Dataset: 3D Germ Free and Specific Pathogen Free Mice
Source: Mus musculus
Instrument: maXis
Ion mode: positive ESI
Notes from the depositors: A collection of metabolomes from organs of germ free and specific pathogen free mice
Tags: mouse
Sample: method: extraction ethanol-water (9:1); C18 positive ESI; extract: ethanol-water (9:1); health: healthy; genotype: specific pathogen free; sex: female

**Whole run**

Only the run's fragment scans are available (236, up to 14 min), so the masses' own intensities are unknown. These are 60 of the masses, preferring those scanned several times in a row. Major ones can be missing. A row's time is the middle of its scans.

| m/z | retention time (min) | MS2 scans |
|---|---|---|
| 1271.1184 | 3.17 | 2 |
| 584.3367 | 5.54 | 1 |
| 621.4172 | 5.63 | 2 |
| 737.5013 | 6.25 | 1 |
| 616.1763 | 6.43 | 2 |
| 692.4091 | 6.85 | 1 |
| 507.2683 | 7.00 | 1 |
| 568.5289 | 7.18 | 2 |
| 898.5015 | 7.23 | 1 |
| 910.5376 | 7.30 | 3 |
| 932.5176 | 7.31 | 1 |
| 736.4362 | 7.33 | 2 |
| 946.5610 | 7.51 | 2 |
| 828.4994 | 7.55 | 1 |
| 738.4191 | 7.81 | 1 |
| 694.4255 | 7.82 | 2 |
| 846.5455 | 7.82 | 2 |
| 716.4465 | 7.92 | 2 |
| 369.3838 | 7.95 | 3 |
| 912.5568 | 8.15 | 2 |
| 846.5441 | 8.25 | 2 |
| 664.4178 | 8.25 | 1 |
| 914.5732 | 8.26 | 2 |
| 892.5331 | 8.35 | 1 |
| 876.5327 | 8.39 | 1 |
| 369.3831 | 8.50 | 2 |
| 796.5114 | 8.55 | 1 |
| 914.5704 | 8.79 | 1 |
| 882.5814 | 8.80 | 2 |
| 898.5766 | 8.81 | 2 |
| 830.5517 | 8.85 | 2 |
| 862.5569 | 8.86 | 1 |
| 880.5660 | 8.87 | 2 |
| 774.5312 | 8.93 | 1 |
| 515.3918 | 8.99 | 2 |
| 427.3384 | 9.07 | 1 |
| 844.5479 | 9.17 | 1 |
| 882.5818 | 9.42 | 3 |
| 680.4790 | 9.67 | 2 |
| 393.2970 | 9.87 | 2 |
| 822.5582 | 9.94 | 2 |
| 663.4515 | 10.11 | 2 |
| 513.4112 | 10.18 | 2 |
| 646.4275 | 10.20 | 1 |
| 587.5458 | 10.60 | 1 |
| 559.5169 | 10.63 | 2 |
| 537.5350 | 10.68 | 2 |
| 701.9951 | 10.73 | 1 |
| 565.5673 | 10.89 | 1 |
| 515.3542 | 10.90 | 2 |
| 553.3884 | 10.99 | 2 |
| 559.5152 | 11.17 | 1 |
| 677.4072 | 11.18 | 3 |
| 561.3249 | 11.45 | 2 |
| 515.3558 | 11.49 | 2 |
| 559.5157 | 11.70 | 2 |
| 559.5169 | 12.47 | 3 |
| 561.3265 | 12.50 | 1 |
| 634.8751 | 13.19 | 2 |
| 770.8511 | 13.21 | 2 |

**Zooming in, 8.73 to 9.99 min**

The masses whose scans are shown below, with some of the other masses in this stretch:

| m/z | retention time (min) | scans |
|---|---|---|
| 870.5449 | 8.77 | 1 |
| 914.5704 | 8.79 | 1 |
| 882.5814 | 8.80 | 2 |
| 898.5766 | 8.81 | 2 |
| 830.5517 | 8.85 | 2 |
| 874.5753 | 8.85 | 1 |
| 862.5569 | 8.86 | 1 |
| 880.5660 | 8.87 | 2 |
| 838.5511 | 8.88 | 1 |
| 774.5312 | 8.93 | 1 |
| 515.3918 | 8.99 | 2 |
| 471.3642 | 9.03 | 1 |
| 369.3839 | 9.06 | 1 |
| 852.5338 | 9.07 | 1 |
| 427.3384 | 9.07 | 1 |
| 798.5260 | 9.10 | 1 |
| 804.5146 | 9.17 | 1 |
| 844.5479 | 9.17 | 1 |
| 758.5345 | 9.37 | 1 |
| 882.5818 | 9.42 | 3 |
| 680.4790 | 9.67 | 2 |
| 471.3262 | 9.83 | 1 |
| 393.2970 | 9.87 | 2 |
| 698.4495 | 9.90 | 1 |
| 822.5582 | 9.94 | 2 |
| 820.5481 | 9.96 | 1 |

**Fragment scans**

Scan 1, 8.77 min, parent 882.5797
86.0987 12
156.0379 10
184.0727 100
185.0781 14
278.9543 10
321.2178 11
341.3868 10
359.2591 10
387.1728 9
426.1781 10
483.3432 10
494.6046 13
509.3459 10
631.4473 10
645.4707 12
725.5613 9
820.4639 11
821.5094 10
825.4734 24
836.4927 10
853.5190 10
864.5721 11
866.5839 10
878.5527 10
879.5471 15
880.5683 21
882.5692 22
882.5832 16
Ion formula probably C48H85NO11P+. A better scan would help confirm this.

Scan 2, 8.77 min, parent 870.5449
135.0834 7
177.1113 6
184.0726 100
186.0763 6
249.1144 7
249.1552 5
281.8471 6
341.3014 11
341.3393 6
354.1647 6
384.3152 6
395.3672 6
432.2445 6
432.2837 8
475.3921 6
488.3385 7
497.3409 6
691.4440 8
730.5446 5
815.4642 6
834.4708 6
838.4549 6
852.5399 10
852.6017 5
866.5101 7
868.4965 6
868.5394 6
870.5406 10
C46H81NO12P+; most likely C46H80NO12P as [M+H]+. No structure assigned. A better scan would help confirm this. Estimated probability 0.73.
Peak assignments: 870.5406 = precursor; 852.5399 = C46H79NO11P+; 497.3409 = C28H50O5P+; 488.3385 = C29H46NO5+; 395.3672 = C29H47+; 341.3393 = C22H45O2+

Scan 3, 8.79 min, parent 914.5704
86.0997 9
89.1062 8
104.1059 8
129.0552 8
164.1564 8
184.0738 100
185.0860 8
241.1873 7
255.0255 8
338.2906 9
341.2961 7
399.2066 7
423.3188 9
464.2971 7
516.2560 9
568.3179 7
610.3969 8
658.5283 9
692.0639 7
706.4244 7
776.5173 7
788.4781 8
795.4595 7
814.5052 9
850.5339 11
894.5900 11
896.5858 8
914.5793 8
Ion formula probably C48H85NO13P+. A better scan would help confirm this. Estimated probability 0.80.
Peak assignments: 914.5793 = precursor; 610.3969 = C33H56NO9+; 516.2560 = C21H43NO11P+; 399.2066 = C24H32O3P+; 255.0255 = C7H12O8P+; 129.0552 = C6H9O3+
Structure candidates for C48H84NO13P [M+H]+, most likely first: 5% CCCCCc1oc(CCCCCCCCC(=O)OC(COC(=O)CCCC=CCC2C(O)CC(O)OC2C=CC(O)CCCCC)COP(=O)([O-])OCC[N+](C)(C)C)c(C)c1C; 4% CCCCCc1oc(CCCCCCCCC(=O)OCC(COP(=O)([O-])OCC[N+](C)(C)C)OC(=O)CCCC=CCC2C(O)CC(O)OC2C=CC(O)CCCCC)c(C)c1C; 3% CCCCCC(O)C=CC1OC(O)CC(O)C1CC=CCCCC(=O)OC(COC(=O)CCCCCCCCCCc1oc(CCC)c(C)c1C)COP(=O)([O-])OCC[N+](C)(C)C; 3% CCCCCC(O)C=CC1OC(O)CC(O)C1CC=CCCCC(=O)OCC(COP(=O)([O-])OCC[N+](C)(C)C)OC(=O)CCCCCCCCCCc1oc(CCC)c(C)c1C; 85% other

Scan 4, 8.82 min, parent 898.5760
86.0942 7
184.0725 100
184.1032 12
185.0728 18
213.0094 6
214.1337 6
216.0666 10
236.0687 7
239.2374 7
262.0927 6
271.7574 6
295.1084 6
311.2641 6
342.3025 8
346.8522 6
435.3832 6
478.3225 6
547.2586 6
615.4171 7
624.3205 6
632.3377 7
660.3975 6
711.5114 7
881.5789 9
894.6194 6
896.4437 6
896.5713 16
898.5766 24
Ion formula probably C48H85NO12P+. Estimated probability 0.57.
Peak assignments: 615.4171 = C37H60O5P+; 435.3832 = C28H51O3+; 295.1084 = C15H20O4P+; 262.0927 = C10H16NO7+; 239.2374 = C16H31O+; 236.0687 = C8H15NO5P+; 216.0666 = C12H10NO3+

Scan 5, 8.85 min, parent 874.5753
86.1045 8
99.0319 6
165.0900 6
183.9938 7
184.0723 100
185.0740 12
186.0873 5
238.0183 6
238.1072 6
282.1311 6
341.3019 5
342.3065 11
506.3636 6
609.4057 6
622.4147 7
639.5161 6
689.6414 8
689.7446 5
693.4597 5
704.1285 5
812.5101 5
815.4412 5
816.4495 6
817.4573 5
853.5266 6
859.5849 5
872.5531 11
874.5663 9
Ion formula probably C46H85NO12P+. A better scan would help confirm this. Estimated probability 0.81.
Peak assignments: 812.5101 = C43H75NO11P+; 689.6414 = C45H85O4+; 639.5161 = C38H71O7+; 506.3636 = C26H53NO6P+; 238.1072 = C12H16NO4+; 238.0183 = C6H8NO9+; 165.0900 = C10H13O2+

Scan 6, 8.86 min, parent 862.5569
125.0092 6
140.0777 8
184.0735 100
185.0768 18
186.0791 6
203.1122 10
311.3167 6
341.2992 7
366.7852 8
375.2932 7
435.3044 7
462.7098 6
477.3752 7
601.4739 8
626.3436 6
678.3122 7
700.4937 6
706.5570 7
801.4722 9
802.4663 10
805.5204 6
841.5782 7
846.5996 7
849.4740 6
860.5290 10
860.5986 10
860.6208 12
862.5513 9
Likely the lipid PC 40:8;O2 (C48H80NO10P, [M+H]+). Estimated probability 0.74.
Peak assignments: 862.5513 = precursor; 706.5570 = C42H77NO5P+; 626.3436 = C32H53NO9P+; 477.3752 = C33H49O2+

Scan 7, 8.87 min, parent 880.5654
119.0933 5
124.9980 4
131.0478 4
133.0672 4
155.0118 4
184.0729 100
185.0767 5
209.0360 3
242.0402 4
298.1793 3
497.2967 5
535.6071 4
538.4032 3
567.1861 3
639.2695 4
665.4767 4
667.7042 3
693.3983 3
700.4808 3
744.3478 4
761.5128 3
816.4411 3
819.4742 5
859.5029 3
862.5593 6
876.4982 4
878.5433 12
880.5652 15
Likely the lipid PC 40:7;O3 (C48H82NO11P, [M+H]+). Estimated probability 0.74.
Peak assignments: 880.5652 = precursor; 862.5593 = C48H81NO10P+

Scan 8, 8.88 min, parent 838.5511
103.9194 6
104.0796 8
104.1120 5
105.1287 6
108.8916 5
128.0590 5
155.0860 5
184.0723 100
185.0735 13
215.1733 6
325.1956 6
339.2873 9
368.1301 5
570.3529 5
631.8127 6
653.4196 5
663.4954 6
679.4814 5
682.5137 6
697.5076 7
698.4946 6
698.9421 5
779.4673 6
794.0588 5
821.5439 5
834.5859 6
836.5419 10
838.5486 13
Ion formula probably C44H82NNaO10P+. This ion alone may not settle the call. Estimated probability 0.58.
Peak assignments: 697.5076 = C43H69O7+; 325.1956 = C25H25+; 155.0860 = C12H11+

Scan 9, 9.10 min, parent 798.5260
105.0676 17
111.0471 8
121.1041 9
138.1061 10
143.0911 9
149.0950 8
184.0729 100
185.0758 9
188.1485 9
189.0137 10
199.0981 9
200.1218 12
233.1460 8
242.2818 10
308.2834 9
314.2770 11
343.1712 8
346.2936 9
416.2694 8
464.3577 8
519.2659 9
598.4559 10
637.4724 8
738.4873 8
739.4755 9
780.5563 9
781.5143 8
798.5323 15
Ion formula probably C43H77NO10P+. Estimated probability 0.81.
Peak assignments: 798.5323 = precursor; 637.4724 = C41H66O3P+; 464.3577 = C24H50NO7+; 346.2936 = C19H40NO4+; 343.1712 = C24H23O2+

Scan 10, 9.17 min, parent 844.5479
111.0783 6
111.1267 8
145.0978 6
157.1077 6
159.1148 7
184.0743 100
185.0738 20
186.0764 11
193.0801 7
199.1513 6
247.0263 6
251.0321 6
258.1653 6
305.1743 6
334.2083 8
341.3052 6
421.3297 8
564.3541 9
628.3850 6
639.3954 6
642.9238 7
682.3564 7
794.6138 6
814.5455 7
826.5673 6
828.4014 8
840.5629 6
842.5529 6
Tentatively the lipid PC 40:9;O (C48H78NO9P, [M+H]+). Estimated probability 0.64.
Peak assignments: 421.3297 = C26H45O4+; 341.3052 = C21H41O3+; 305.1743 = C18H25O4+; 251.0321 = C8H12O7P+

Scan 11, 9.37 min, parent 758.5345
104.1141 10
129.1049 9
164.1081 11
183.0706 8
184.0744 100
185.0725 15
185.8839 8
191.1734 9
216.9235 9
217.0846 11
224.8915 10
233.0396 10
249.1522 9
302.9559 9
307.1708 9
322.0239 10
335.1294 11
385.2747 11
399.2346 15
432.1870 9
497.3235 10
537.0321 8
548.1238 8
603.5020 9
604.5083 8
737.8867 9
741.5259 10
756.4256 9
Ion formula probably C41H77NO9P+.
Peak assignments: 741.5259 = C41H76NO8P+•; 604.5083 = C34H71NO5P+; 603.5020 = C38H67O5+; 497.3235 = C24H50O8P+; 385.2747 = C25H37O3+; 335.1294 = C21H19O4+; 307.1708 = C21H23O2+

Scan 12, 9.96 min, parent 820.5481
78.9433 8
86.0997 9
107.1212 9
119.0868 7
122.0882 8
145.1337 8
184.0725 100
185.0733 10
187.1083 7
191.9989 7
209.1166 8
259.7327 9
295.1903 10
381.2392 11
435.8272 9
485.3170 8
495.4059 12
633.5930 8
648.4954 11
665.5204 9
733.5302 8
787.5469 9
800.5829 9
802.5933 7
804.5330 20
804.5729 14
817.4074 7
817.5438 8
C46H79NO9P+; most likely C46H78NO9P as [M+H]+. No structure assigned. Estimated probability 0.80. Likely class: Glycerophospholipids.
Peak assignments: 804.5330 = C46H77O9P+•; 633.5930 = C45H77O+; 495.4059 = C30H55O5+; 485.3170 = C30H46O3P+; 381.2392 = C18H38O6P+; 295.1903 = C17H27O4+; 209.1166 = C12H17O3+

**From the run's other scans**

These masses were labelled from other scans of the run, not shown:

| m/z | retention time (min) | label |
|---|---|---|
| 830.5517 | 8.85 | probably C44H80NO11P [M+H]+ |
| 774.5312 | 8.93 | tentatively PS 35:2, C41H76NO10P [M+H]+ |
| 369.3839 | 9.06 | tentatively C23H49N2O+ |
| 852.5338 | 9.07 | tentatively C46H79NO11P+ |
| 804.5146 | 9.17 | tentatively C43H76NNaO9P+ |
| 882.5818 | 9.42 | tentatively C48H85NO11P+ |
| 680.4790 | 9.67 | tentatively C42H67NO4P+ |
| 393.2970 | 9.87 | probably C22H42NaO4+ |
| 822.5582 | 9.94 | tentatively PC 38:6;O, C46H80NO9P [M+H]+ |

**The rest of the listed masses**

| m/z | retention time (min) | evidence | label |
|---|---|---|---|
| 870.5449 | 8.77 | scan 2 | probably C46H80NO12P [M+H]+ |
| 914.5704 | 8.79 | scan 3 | tentatively C48H85NO13P+ |
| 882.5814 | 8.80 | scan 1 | tentatively C48H85NO11P+ |
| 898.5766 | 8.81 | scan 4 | tentatively C48H85NO12P+ |
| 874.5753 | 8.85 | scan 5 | tentatively C46H85NO12P+ |
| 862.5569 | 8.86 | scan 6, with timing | likely PC 40:8;O2, C48H80NO10P [M+H]+, though it may just be [M+H-H2O]+ of the molecule that gives 880.5660 (likely PC 40:7;O3) |
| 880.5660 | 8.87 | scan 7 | likely PC 40:7;O3, C48H82NO11P [M+H]+ |
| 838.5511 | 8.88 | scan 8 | tentatively C44H82NNaO10P+ |
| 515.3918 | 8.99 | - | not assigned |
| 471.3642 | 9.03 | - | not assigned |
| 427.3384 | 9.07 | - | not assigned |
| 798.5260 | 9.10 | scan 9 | tentatively C43H77NO10P+ |
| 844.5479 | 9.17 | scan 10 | tentatively PC 40:9;O, C48H78NO9P [M+H]+ |
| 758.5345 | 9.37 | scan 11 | tentatively C41H77NO9P+ |
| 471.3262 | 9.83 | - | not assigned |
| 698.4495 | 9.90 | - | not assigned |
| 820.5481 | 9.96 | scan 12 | probably C46H78NO9P [M+H]+ |